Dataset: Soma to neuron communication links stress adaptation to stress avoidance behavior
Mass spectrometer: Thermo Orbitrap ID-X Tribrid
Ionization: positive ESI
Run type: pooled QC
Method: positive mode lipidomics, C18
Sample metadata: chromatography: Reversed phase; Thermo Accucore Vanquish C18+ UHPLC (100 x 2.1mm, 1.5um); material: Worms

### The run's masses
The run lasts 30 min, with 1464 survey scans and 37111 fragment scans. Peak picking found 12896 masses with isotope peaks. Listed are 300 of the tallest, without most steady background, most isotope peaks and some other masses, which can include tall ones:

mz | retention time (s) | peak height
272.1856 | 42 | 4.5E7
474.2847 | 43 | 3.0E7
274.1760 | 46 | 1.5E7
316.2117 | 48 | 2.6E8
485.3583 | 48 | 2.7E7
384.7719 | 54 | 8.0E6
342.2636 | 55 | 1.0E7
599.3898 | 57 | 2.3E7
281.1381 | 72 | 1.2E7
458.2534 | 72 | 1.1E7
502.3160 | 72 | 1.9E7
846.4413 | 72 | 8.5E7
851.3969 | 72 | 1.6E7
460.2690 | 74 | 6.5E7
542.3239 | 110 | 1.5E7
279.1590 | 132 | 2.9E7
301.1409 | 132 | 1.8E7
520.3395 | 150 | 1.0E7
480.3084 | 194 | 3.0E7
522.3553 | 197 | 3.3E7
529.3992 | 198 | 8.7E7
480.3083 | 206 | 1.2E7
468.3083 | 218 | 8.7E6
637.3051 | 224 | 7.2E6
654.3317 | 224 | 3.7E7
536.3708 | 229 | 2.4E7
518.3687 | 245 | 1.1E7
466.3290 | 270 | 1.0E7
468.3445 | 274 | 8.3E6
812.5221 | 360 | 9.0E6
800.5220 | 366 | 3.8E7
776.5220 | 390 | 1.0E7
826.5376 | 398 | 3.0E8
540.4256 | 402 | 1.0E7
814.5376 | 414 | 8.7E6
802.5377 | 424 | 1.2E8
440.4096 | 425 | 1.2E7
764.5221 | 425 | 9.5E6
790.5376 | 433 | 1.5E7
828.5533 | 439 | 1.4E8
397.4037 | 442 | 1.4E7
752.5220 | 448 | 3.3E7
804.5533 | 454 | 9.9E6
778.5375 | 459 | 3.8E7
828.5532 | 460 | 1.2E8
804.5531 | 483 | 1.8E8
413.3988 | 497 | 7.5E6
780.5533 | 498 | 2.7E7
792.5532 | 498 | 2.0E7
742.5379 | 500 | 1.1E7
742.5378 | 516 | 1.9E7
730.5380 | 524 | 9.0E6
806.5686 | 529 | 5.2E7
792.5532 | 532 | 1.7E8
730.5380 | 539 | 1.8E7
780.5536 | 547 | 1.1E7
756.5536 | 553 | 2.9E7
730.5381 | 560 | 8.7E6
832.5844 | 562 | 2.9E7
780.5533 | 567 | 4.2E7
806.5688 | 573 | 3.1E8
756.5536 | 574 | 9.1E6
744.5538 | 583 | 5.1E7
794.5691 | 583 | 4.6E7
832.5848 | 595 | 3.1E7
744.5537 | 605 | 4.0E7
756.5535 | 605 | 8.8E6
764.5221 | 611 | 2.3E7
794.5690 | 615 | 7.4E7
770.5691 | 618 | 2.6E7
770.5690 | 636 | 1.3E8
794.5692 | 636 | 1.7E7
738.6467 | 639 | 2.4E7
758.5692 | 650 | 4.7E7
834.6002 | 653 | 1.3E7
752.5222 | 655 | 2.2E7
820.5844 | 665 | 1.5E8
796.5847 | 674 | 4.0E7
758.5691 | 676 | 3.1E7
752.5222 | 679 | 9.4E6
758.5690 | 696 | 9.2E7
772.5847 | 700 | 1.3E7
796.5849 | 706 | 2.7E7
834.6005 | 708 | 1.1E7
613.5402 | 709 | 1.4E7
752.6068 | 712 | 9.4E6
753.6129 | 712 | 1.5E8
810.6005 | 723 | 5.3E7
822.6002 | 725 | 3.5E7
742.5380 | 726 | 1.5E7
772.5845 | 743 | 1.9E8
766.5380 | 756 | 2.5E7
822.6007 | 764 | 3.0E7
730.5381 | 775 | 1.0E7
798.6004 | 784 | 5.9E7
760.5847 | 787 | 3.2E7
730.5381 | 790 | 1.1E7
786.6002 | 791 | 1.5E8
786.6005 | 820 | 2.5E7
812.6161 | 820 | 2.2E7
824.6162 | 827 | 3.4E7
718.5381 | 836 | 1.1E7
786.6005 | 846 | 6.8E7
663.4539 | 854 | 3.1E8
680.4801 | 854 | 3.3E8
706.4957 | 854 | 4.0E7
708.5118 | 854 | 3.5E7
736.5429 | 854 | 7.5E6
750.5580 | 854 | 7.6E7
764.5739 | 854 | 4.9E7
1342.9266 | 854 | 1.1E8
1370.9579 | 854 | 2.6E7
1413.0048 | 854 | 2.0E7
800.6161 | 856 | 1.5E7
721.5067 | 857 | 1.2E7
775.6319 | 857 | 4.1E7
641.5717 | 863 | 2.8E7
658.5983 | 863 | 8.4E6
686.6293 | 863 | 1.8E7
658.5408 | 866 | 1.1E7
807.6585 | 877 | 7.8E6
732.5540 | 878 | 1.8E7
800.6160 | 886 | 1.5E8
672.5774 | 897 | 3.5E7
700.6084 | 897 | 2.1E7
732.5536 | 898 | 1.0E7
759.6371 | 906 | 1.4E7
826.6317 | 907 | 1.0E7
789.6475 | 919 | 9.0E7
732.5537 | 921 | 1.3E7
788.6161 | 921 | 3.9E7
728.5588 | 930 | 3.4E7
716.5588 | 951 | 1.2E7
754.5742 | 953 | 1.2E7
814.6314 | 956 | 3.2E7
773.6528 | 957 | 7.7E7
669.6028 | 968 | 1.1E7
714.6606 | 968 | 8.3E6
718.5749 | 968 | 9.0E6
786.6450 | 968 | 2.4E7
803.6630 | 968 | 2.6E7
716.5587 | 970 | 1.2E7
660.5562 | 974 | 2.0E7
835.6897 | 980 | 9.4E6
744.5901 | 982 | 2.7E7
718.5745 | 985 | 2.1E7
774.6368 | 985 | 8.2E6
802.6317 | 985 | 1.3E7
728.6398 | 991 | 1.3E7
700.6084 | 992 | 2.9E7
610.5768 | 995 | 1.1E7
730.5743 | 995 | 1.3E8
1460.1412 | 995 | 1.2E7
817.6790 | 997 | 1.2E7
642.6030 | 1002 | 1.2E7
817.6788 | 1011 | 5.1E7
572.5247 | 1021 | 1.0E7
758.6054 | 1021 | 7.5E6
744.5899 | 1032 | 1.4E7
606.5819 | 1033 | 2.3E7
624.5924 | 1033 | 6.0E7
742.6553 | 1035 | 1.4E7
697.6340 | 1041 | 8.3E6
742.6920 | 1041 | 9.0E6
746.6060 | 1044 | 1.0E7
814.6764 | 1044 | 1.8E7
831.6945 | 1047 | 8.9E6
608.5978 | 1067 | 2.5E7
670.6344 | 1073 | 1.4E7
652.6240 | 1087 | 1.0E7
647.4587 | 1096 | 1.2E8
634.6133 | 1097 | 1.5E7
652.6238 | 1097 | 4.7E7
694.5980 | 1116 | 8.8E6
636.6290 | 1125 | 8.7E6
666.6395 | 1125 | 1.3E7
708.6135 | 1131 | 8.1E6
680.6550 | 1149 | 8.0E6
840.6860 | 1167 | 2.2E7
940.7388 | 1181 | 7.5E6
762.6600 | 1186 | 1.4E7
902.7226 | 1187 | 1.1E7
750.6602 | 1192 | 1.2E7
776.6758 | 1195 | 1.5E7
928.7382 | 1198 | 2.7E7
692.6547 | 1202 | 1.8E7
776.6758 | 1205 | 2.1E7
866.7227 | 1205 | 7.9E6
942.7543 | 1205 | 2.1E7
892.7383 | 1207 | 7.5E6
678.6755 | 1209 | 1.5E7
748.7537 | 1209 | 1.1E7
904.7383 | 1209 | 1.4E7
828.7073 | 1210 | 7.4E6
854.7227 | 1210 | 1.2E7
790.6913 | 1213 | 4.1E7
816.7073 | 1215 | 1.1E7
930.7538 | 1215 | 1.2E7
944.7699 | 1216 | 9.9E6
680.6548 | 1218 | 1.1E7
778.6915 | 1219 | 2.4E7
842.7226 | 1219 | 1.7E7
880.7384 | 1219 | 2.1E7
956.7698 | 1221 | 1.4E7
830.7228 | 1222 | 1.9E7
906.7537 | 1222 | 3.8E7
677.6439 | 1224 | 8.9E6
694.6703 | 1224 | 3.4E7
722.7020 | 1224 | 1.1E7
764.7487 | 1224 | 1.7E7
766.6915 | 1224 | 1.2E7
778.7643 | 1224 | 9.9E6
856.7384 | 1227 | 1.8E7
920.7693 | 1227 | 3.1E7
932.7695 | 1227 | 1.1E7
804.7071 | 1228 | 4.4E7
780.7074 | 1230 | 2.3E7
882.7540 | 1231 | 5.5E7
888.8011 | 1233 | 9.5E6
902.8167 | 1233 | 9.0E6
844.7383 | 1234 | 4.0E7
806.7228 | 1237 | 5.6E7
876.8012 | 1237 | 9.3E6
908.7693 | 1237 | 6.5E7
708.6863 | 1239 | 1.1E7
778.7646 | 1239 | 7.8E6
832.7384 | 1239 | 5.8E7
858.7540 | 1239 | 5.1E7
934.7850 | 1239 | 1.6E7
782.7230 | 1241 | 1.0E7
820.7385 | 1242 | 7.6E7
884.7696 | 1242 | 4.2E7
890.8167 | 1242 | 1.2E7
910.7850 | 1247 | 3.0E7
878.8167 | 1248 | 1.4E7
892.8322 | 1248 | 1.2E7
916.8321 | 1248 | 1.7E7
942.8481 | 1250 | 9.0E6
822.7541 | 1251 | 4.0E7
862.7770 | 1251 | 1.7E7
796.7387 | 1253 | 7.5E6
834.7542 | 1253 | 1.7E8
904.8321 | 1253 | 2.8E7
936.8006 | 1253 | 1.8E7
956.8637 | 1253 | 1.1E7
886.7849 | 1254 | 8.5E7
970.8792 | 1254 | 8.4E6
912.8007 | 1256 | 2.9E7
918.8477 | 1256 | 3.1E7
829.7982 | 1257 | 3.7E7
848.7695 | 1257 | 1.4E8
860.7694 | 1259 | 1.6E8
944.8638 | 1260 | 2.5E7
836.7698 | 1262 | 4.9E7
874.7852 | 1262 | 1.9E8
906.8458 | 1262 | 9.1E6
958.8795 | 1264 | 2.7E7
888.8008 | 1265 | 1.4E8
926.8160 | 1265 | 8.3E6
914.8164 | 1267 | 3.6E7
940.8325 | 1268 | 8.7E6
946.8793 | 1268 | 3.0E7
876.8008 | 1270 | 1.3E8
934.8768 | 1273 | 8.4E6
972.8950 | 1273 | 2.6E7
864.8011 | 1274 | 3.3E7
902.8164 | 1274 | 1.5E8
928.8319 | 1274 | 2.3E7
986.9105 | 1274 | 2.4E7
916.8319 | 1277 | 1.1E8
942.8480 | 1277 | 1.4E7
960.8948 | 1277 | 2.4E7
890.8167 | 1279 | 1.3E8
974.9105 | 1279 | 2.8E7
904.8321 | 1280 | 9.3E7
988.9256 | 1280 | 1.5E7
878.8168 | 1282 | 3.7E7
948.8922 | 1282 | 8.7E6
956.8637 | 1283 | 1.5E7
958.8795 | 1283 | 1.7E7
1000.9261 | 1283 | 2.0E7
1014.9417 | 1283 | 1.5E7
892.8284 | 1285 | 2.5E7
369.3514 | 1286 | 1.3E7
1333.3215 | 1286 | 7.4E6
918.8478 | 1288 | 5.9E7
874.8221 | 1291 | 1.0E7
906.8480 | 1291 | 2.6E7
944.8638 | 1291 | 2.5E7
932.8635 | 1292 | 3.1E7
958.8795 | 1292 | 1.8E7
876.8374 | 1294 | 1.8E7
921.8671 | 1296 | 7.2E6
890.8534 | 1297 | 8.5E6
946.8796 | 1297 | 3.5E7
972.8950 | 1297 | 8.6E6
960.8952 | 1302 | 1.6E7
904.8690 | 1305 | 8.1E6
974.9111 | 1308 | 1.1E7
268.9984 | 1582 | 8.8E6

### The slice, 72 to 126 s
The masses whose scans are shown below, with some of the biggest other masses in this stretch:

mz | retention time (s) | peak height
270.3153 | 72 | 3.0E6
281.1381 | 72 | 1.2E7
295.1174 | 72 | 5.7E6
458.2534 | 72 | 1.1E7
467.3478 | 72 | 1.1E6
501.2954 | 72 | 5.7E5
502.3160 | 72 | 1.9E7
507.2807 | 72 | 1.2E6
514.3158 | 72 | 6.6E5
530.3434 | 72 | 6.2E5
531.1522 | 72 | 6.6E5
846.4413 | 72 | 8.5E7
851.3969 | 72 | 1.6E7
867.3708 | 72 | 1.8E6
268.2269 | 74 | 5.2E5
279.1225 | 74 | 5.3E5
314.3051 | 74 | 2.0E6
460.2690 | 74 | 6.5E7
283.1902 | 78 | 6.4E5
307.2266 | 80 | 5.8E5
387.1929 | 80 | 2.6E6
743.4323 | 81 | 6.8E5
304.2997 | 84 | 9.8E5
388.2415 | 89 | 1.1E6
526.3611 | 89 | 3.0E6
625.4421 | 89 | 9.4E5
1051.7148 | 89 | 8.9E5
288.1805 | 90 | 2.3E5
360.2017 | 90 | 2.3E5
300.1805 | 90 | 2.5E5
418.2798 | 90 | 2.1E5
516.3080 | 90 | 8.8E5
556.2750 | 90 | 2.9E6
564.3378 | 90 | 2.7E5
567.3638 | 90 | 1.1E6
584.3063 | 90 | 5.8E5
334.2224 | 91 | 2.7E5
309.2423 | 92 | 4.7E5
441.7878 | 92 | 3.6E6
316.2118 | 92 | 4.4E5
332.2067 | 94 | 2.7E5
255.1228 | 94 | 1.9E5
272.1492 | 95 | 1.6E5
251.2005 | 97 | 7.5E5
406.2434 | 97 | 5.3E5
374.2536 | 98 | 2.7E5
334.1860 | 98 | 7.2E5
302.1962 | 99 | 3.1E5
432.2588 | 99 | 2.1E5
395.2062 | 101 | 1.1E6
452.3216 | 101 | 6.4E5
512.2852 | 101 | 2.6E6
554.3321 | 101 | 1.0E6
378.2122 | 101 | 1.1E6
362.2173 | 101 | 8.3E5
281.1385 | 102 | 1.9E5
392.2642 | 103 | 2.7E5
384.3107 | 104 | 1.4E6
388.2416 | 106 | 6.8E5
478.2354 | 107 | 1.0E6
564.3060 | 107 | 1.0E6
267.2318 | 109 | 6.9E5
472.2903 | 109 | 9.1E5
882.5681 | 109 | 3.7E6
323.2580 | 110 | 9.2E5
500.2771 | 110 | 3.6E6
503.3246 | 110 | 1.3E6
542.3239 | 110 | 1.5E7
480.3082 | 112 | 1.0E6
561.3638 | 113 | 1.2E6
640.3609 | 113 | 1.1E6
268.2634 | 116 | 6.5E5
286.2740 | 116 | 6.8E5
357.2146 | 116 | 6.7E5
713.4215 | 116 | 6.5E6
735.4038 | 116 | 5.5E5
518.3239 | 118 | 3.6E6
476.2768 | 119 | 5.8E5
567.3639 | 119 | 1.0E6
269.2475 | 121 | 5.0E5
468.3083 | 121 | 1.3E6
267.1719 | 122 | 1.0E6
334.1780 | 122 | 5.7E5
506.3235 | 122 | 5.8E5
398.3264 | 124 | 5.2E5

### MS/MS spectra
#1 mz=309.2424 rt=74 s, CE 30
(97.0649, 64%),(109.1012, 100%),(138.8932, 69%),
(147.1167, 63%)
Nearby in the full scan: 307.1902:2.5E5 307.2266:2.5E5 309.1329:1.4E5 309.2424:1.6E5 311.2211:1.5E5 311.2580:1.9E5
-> The ion is C19H33O3+. Estimated probability 0.90.
Ranked candidates for C19H32O3 [M+H]+: C=CCCCCCC(OC(C)=O)C(O)CC=CCC=CCC, p=0.09; CC=CCCC=C(C)C(C)CCCCCC(=O)OCC1CO1, p=0.04; none of these, p=0.87
Peak assignments: 97.0649: C6H9O+; 109.1012: C8H13+; 147.1167: C11H15+

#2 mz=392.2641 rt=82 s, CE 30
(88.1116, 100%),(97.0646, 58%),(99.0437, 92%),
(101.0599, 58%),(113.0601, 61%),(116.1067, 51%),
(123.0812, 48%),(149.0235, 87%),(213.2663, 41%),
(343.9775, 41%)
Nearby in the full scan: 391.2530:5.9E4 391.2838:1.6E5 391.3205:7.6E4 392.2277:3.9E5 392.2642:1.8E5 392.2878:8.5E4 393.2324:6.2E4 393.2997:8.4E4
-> Tentative composition C19H38NO7+. Estimated probability 0.61. The spectrum may be mixed.
Peak assignments: 88.1116: C5H14N+; 97.0646: C6H9O+; 99.0437: C5H7O2+; 101.0599: C5H9O2+; 113.0601: C6H9O2+; 116.1067: C6H14NO+; 123.0812: C8H11O+; 149.0235: C8H5O3+

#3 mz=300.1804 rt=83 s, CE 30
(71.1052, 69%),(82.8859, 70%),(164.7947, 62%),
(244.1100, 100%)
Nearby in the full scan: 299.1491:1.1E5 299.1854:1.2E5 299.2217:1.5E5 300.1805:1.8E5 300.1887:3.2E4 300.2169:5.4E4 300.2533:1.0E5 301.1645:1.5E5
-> Tentative composition C15H26NO5+. A better scan would help confirm this. Much of the strong signal is not assigned to this ion. The spectrum may be mixed.

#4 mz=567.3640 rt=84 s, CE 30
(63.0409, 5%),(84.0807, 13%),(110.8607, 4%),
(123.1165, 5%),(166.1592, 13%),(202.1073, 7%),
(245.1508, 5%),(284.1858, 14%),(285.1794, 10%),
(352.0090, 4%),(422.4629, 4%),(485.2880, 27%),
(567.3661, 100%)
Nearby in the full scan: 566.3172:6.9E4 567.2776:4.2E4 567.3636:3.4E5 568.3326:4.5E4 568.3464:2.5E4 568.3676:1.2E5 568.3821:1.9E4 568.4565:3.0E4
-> The ion at 284.1858 would be the monomer if this is a proton-bound dimer. Small ions: 166.1592 C11H20N+, 123.1165 C9H15+, 84.0807 C5H10N+. Often a marker: 84.0807 (lysine or pipecolate immonium); isomers are possible.

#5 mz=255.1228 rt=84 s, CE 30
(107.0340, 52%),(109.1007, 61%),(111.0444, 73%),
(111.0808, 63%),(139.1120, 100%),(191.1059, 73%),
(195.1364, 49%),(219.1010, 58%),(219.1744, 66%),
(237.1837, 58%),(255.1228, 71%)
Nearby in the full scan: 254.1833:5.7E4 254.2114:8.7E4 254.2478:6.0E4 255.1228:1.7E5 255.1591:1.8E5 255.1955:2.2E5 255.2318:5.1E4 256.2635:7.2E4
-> Tentative composition C13H19O5+. A better scan would help confirm this. Estimated probability 0.70. The spectrum may be mixed.
Peak assignments: 107.0340: C3H7O4+; 109.1007: C8H13+; 111.0444: C6H7O2+; 111.0808: C7H11O+; 139.1120: C9H15O+; 191.1059: C12H15O2+ loss of CH2O2 + H2O; 219.1010: C13H15O3+ loss of 2 H2O; 255.1228: C13H19O5+ precursor

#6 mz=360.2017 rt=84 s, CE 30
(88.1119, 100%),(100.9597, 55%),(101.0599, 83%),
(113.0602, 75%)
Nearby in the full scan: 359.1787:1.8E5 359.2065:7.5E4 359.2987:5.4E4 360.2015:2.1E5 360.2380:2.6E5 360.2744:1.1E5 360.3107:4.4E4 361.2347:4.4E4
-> Tentative composition C17H30NO7+. A better scan would help confirm this. Estimated probability 0.88. The spectrum may be mixed.
Peak assignments: 88.1119: C5H14N+; 101.0599: C5H9O2+; 113.0602: C6H9O2+

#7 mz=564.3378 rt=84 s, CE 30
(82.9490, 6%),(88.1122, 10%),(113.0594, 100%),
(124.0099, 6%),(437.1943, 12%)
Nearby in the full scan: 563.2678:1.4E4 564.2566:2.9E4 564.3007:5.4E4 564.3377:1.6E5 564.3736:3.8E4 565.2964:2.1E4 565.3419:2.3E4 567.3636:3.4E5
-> Tentative composition C27H50NO11+. A better scan would help confirm this. Estimated probability 0.88.
Peak assignments: 88.1122: C5H14N+; 113.0594: C6H9O2+

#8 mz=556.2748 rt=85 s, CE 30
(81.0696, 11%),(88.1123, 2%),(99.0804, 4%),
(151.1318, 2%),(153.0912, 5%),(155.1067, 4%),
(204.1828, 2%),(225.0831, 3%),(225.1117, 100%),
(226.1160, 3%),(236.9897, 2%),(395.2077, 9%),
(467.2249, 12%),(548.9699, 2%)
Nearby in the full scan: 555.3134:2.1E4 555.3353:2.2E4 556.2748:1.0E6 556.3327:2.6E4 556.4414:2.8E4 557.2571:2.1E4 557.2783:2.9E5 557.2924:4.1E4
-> C27H42NO11+; most likely C27H38O11 as [M+NH4]+. No structure assigned. Estimated probability 0.86. Likely class: Carboxylic acids and derivatives.
Ranked candidates for C27H38O11 [M+NH4]+: C=CC(=O)OCC(CC)(COCCC(=O)OCC(CC)(COC(=O)C=C)COC(=O)C=C)COC(=O)C=C, p=0.46; C=CC(=O)OCCC(=O)OCC(CC)(COCC(CC)(COC(=O)C=C)COC(=O)C=C)COC(=O)C=C (in silico), p=0.04; none of these, p=0.50
Peak assignments: 81.0696: C6H9+; 99.0804: C6H11O+; 153.0912: C9H13O2+; 155.1067: C9H15O2+; 225.1117: C12H17O4+

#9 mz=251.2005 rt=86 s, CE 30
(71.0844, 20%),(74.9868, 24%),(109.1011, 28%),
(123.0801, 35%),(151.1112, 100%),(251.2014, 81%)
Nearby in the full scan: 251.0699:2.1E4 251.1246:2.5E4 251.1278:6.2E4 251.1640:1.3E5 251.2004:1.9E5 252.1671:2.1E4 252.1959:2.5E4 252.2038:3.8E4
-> The ion is C16H27O2+. Estimated probability 0.94.
Ranked candidates for C16H26O2 [M+H]+: C=C(C)C1CC=C(C)C2(C1)OCC(C)(C)C(C)O2, p=0.18; CCCC(C)C1=C(C(C)C)C(=O)CC1(C)C(C)=O, p=0.08; 2,5-bis(2-methylbutan-2-yl)cyclohex-2-ene-1,4-dione, CCC(C)(C)C1=CC(=O)C(C(C)(C)CC)CC1=O, p=0.05; none of these, p=0.69
Peak assignments: 109.1011: C8H13+; 123.0801: C8H11O+; 151.1112: C10H15O+; 251.2014: C16H27O2+ precursor

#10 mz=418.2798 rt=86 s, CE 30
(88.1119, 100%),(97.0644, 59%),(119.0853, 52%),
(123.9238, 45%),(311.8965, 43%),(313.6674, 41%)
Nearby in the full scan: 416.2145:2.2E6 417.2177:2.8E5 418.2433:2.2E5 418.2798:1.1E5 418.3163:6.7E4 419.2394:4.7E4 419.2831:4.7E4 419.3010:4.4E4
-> Tentative composition C21H40NO7+. A better scan would help confirm this. Estimated probability 0.73. The spectrum may be mixed.
Peak assignments: 88.1119: C5H14N+; 97.0644: C6H9O+; 119.0853: C9H11+

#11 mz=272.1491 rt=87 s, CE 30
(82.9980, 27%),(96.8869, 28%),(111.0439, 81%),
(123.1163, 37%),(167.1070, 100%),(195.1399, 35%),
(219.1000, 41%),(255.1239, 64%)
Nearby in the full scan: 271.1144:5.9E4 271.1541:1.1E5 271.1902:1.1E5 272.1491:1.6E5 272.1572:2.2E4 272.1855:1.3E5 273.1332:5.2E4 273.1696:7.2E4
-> Tentative composition C13H22NO5+. Estimated probability 0.87. The spectrum may be mixed.
Peak assignments: 111.0439: C6H7O2+; 123.1163: C9H15+; 167.1070: C10H15O2+

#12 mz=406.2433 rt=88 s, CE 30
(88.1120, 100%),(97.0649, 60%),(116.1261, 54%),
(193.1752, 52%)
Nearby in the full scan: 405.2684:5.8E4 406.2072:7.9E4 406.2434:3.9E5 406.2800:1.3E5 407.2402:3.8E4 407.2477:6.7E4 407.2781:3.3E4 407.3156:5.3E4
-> Tentative composition C19H36NO8+. A better scan would help confirm this. Estimated probability 0.83.
Peak assignments: 88.1120: C5H14N+; 97.0649: C6H9O+

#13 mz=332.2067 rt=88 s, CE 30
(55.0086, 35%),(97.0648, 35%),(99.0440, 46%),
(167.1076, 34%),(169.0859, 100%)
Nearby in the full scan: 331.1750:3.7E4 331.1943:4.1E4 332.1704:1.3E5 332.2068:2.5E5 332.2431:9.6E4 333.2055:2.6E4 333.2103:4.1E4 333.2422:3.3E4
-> Tentative composition C16H30NO6+. Estimated probability 0.64.
Peak assignments: 97.0648: C6H9O+; 99.0440: C5H7O2+; 169.0859: C9H13O3+

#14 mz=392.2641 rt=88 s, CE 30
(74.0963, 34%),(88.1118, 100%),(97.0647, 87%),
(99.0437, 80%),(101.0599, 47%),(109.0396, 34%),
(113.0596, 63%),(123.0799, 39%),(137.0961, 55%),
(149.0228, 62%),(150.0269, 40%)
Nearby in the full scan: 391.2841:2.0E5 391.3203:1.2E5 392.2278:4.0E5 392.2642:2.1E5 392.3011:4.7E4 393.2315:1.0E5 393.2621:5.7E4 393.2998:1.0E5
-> Tentative composition C19H38NO7+. Estimated probability 0.51. The spectrum may be mixed.
Peak assignments: 74.0963: C4H12N+; 88.1118: C5H14N+; 97.0647: C6H9O+; 99.0437: C5H7O2+; 101.0599: C5H9O2+; 113.0596: C6H9O2+; 123.0799: C8H11O+; 137.0961: C9H13O+; 149.0228: C8H5O3+

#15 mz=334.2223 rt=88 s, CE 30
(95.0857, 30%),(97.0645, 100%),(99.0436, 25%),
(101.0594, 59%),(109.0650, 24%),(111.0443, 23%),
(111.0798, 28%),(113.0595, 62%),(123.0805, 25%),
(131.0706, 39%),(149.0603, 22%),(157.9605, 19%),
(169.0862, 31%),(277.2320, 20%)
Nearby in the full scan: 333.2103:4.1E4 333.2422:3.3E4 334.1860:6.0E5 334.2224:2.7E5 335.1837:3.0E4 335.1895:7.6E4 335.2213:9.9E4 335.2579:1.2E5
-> C16H32NO6+; most likely C16H28O6 as [M+NH4]+. No structure assigned. Estimated probability 0.74. The spectrum may be mixed.
Peak assignments: 95.0857: C7H11+; 97.0645: C6H9O+; 99.0436: C5H7O2+; 101.0594: C5H9O2+; 109.0650: C7H9O+; 111.0443: C6H7O2+; 111.0798: C7H11O+; 113.0595: C6H9O2+; 123.0805: C8H11O+; 131.0706: C6H11O3+; 149.0603: C9H9O2+; 169.0862: C9H13O3+

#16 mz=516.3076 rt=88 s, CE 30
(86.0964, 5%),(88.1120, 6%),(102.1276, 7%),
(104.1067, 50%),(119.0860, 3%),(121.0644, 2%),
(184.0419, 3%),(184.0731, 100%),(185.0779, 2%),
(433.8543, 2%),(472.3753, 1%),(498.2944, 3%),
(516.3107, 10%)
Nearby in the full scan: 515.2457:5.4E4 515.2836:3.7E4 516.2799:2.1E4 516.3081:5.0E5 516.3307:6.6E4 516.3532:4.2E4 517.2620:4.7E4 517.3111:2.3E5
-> lysophosphatidylcholine; LPC 18:4; C26H46NO7P; [M+H]+.
Peak assignments: 86.0964: C5H12N+; 88.1120: C5H14N+; 102.1276: C6H16N+; 104.1067: C5H14NO+; 184.0731: C5H15NO4P+; 516.3107: C26H47NO7P+ precursor

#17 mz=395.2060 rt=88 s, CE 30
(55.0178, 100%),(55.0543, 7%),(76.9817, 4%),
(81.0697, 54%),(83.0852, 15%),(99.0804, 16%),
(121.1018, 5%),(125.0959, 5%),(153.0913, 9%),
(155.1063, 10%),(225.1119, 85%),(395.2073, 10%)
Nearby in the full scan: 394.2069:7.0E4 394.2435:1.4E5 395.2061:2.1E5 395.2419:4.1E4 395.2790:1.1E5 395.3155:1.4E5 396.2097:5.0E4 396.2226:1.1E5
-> Tentative composition C21H31O7+. Estimated probability 0.85. The spectrum may be mixed.
Peak assignments: 55.0178: C3H3O+; 55.0543: C4H7+; 81.0697: C6H9+; 83.0852: C6H11+; 99.0804: C6H11O+; 121.1018: C9H13+; 125.0959: C8H13O+; 153.0913: C9H13O2+; 155.1063: C9H15O2+; 225.1119: C12H17O4+; 395.2073: C21H31O7+ precursor

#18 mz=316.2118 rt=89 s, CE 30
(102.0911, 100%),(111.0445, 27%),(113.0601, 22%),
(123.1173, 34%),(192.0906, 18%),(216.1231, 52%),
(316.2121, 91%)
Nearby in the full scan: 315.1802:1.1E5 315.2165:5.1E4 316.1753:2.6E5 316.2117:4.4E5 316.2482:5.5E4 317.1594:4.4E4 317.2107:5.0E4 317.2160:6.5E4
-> Tentatively COC(=O)CCC(=O)OCCN1C(C)(C)CC(O)CC1(C)C (C16H29NO5, [M+H]+). Estimated probability 0.60.
Ranked candidates for C16H29NO5 [M+H]+: COC(=O)CCC(=O)OCCN1C(C)(C)CC(O)CC1(C)C, p=0.60; none of these, p=0.40
Peak assignments: 102.0911: C5H12NO+; 111.0445: C6H7O2+; 113.0601: C6H9O2+; 123.1173: C9H15+; 216.1231: C10H18NO4+; 316.2121: C16H30NO5+ precursor

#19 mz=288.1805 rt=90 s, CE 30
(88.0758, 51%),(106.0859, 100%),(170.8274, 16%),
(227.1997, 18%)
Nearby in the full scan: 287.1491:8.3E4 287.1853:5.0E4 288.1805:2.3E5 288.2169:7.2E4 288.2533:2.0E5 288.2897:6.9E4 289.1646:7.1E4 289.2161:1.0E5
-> The ion is C14H26NO5+. A better scan would help confirm this. Estimated probability 0.94. The spectrum may be mixed.
Peak assignments: 88.0758: C4H10NO+; 106.0859: C4H12NO2+

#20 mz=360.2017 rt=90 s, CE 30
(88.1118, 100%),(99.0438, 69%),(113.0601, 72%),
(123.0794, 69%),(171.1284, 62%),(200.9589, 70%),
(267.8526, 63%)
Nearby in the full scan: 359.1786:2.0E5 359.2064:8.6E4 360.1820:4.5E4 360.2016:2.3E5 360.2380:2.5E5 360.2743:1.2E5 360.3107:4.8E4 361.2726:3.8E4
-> Tentative composition C17H30NO7+. A better scan would help confirm this. Estimated probability 0.88. The spectrum may be mixed.
Peak assignments: 88.1118: C5H14N+; 99.0438: C5H7O2+; 113.0601: C6H9O2+; 123.0794: C8H11O+

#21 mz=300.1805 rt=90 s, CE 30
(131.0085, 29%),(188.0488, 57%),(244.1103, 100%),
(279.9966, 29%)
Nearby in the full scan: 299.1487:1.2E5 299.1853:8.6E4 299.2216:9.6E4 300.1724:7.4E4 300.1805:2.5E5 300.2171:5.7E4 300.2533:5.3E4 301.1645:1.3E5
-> Tentative composition C15H26NO5+. A better scan would help confirm this. Much of the strong signal is not assigned to this ion.

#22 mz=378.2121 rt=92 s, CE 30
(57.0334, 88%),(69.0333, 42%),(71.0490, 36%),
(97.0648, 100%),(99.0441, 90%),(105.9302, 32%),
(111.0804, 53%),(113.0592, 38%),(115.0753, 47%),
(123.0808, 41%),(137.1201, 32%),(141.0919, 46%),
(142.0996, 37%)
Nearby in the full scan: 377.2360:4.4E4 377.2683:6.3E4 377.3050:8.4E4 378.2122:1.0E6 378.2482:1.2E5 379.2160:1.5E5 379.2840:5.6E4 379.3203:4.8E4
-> The ion is C17H32NO8+. Estimated probability 0.98.
Peak assignments: 57.0334: C3H5O+; 69.0333: C4H5O+; 71.0490: C4H7O+; 97.0648: C6H9O+; 99.0441: C5H7O2+; 111.0804: C7H11O+; 113.0592: C6H9O2+; 115.0753: C6H11O2+; 123.0808: C8H11O+

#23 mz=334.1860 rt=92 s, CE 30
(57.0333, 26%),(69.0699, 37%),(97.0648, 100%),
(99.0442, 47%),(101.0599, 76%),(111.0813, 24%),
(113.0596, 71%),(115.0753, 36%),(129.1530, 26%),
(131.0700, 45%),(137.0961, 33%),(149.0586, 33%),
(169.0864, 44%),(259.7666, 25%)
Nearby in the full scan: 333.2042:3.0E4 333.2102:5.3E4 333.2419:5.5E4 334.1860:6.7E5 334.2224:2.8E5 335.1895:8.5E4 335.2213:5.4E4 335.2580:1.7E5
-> The ion is C15H28NO7+. Estimated probability 0.97.
Peak assignments: 57.0333: C3H5O+; 69.0699: C5H9+; 97.0648: C6H9O+; 99.0442: C5H7O2+; 101.0599: C5H9O2+; 113.0596: C6H9O2+; 115.0753: C6H11O2+; 131.0700: C6H11O3+; 137.0961: C9H13O+; 149.0586: C9H9O2+; 169.0864: C9H13O3+

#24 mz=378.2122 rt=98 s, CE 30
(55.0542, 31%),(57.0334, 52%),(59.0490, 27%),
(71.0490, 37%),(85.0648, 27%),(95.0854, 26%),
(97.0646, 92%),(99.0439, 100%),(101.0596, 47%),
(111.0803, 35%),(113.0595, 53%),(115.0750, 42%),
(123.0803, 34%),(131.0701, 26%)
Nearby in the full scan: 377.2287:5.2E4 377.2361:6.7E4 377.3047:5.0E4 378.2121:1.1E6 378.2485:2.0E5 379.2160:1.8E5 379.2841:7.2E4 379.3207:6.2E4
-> The ion is C17H32NO8+. Estimated probability 0.91.
Peak assignments: 55.0542: C4H7+; 57.0334: C3H5O+; 59.0490: C3H7O+; 71.0490: C4H7O+; 85.0648: C5H9O+; 95.0854: C7H11+; 97.0646: C6H9O+; 99.0439: C5H7O2+; 101.0596: C5H9O2+; 111.0803: C7H11O+; 113.0595: C6H9O2+; 115.0750: C6H11O2+; 123.0803: C8H11O+; 131.0701: C6H11O3+

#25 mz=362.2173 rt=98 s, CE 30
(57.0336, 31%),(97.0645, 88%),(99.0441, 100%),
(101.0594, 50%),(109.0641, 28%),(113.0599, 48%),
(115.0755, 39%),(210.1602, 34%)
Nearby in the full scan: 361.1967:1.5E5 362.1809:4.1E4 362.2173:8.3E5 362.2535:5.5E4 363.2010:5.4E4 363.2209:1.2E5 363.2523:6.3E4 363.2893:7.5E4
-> The ion is C17H32NO7+. Estimated probability 0.97.
Peak assignments: 57.0336: C3H5O+; 97.0645: C6H9O+; 99.0441: C5H7O2+; 101.0594: C5H9O2+; 109.0641: C7H9O+; 113.0599: C6H9O2+; 115.0755: C6H11O2+

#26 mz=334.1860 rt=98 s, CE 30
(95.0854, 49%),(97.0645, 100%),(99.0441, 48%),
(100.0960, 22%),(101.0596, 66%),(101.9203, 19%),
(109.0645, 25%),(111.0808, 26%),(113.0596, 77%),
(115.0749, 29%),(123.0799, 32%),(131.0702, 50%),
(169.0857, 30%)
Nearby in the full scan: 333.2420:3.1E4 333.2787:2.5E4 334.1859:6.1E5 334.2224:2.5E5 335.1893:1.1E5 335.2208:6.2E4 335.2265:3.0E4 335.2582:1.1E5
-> The ion is C15H28NO7+. Estimated probability 0.97.
Peak assignments: 95.0854: C7H11+; 97.0645: C6H9O+; 99.0441: C5H7O2+; 101.0596: C5H9O2+; 109.0645: C7H9O+; 111.0808: C7H11O+; 113.0596: C6H9O2+; 115.0749: C6H11O2+; 123.0799: C8H11O+; 131.0702: C6H11O3+; 169.0857: C9H13O3+

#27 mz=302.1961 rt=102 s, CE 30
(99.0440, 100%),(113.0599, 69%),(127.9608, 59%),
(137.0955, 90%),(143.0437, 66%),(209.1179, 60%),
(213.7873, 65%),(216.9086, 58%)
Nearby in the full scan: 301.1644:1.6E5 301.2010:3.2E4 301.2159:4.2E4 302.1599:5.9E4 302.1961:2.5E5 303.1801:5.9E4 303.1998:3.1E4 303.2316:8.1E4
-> Tentative composition C15H28NO5+.

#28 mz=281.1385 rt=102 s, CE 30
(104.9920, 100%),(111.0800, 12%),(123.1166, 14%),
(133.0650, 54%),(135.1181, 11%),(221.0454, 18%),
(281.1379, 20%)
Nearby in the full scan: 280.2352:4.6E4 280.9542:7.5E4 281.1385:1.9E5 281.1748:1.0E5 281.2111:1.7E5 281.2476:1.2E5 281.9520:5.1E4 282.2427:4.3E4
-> Small ions: 123.1166 C9H15+, 111.0800 C7H11O+. The spectrum may be mixed.

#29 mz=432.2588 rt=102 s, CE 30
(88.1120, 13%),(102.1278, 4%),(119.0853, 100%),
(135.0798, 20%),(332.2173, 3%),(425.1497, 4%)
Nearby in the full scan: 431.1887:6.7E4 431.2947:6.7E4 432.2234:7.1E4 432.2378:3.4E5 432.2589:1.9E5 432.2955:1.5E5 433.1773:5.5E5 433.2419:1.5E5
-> Formula candidates: C21H38NO8+ 0.85. Under C21H38NO8+: assigned ions: 135.0798 C9H11O+, 119.0853 C9H11+. The spectrum may be mixed.

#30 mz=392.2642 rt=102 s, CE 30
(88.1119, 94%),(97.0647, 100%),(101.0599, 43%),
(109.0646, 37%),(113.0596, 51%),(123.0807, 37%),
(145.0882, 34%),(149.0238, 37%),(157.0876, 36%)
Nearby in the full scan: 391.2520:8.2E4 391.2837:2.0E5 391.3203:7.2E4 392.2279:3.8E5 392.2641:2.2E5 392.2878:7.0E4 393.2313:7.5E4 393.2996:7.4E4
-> Tentative composition C19H38NO7+. Estimated probability 0.61. The spectrum may be mixed.
Peak assignments: 88.1119: C5H14N+; 97.0647: C6H9O+; 101.0599: C5H9O2+; 109.0646: C7H9O+; 113.0596: C6H9O2+; 123.0807: C8H11O+; 145.0882: C10H11N+•; 149.0238: C8H5O3+; 157.0876: C11H11N+•

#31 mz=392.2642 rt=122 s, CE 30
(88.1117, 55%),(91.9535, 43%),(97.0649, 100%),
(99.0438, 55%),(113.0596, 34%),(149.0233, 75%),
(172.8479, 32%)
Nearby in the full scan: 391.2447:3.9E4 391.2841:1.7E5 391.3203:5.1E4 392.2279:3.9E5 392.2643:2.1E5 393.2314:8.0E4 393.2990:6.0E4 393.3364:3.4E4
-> Tentative composition C19H38NO7+. A better scan would help confirm this. Estimated probability 0.83. The spectrum may be mixed.
Peak assignments: 88.1117: C5H14N+; 97.0649: C6H9O+; 99.0438: C5H7O2+; 113.0596: C6H9O2+; 149.0233: C8H5O3+

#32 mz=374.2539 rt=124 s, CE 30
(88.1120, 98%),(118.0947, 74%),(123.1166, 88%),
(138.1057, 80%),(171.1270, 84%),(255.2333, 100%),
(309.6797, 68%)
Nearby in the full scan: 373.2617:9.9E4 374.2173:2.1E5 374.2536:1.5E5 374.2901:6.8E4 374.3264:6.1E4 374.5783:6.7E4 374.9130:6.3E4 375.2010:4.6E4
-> The ion is C19H36NO6+. A better scan would help confirm this. The spectrum may be mixed.

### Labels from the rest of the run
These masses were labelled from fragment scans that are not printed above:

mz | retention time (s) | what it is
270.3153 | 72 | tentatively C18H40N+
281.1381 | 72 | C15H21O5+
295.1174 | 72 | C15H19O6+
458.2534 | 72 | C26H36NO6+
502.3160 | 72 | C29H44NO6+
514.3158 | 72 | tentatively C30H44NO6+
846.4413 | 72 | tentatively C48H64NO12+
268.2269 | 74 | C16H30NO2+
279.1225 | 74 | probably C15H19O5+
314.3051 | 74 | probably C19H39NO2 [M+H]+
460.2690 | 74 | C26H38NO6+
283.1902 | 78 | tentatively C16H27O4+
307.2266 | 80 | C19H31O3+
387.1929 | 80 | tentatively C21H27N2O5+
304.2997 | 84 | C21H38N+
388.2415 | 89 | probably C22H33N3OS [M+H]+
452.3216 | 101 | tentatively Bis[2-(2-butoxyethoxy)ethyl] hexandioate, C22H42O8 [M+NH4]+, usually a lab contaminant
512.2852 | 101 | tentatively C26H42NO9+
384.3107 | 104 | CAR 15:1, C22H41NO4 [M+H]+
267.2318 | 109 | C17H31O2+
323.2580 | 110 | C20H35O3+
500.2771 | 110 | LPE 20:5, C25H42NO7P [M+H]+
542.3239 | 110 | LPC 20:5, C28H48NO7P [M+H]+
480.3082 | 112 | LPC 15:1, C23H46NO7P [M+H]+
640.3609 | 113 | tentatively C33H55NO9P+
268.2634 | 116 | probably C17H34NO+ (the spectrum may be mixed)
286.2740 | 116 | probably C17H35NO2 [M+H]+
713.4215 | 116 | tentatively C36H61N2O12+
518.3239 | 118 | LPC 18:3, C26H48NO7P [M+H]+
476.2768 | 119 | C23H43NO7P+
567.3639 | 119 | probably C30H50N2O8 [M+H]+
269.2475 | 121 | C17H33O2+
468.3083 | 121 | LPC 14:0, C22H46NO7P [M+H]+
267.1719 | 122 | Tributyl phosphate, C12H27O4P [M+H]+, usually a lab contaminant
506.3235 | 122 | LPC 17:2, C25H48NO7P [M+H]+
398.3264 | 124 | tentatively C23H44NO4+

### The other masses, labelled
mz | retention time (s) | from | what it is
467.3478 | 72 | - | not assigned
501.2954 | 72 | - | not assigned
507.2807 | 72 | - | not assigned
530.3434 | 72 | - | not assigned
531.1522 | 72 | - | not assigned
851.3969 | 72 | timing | probably [M+Na]+ of the molecule that gives 846.4413 (tentatively C48H60O12)
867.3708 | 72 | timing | probably [M+K]+ of the molecule that gives 846.4413 (tentatively C48H60O12)
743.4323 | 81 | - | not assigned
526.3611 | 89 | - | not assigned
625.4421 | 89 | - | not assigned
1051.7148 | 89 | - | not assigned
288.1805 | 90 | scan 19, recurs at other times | probably C14H26NO5+ (the spectrum may be mixed) (perhaps background, or a peak's tail)
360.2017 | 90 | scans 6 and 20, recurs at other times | tentatively C17H30NO7+ (the spectrum may be mixed) (perhaps background, or a peak's tail)
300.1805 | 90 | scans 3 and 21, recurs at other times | tentatively C15H26NO5+ (the spectrum may be mixed) (perhaps background, or a peak's tail)
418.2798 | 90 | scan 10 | tentatively C21H40NO7+ (the spectrum may be mixed)
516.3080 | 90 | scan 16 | LPC 18:4, C26H46NO7P [M+H]+
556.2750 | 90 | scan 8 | probably C27H38O11 [M+NH4]+
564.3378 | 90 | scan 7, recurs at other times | tentatively C27H50NO11+ (perhaps background, or a peak's tail)
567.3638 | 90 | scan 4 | not assigned
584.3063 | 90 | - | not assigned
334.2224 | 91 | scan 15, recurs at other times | probably C16H28O6 [M+NH4]+ (the spectrum may be mixed) (perhaps background, or a peak's tail)
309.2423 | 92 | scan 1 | C19H33O3+
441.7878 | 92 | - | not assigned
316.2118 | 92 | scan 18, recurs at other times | tentatively COC(=O)CCC(=O)OCCN1C(C)(C)CC(O)CC1(C)C, C16H29NO5 [M+H]+, usually a lab contaminant (perhaps background, or a peak's tail)
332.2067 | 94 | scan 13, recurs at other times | tentatively C16H30NO6+ (perhaps background, or a peak's tail)
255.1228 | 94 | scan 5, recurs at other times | tentatively C13H19O5+ (the spectrum may be mixed) (perhaps background, or a peak's tail)
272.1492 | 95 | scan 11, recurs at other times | tentatively C13H22NO5+ (the spectrum may be mixed) (perhaps background, or a peak's tail)
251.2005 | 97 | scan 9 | C16H27O2+
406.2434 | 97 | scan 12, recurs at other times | tentatively C19H36NO8+ (perhaps background, or a peak's tail)
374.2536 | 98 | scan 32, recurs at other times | probably C19H36NO6+ (the spectrum may be mixed) (perhaps background, or a peak's tail)
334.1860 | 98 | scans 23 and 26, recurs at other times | C15H28NO7+ (perhaps background, or a peak's tail)
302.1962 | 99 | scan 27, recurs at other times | tentatively C15H28NO5+ (perhaps background, or a peak's tail)
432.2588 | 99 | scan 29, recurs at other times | not assigned (perhaps background, or a peak's tail)
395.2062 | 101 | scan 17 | tentatively C21H31O7+ (the spectrum may be mixed)
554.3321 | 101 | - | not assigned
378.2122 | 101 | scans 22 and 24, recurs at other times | C17H32NO8+ (perhaps background, or a peak's tail)
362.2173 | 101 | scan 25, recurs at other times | C17H32NO7+ (perhaps background, or a peak's tail)
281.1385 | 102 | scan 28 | not assigned
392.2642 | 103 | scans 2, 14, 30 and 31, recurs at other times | tentatively C19H38NO7+ (the spectrum may be mixed) (perhaps background, or a peak's tail)
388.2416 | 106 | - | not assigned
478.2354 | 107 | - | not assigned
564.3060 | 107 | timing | probably [M+Na]+ of the molecule that gives 542.3239 (LPC 20:5)
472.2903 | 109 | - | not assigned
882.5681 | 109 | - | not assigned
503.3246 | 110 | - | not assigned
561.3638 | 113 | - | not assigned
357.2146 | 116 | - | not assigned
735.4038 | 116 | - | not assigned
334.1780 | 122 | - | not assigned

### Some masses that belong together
- At 72 s, 3 masses probably come from one molecule, C48H60O12: 846.4413 [M+NH4]+, 851.3969 [M+Na]+ and 867.3708 [M+K]+.
- At 110 s, 2 masses probably come from one molecule, LPC 20:5 (C28H48NO7P): 542.3239 [M+H]+ and 564.3060 [M+Na]+.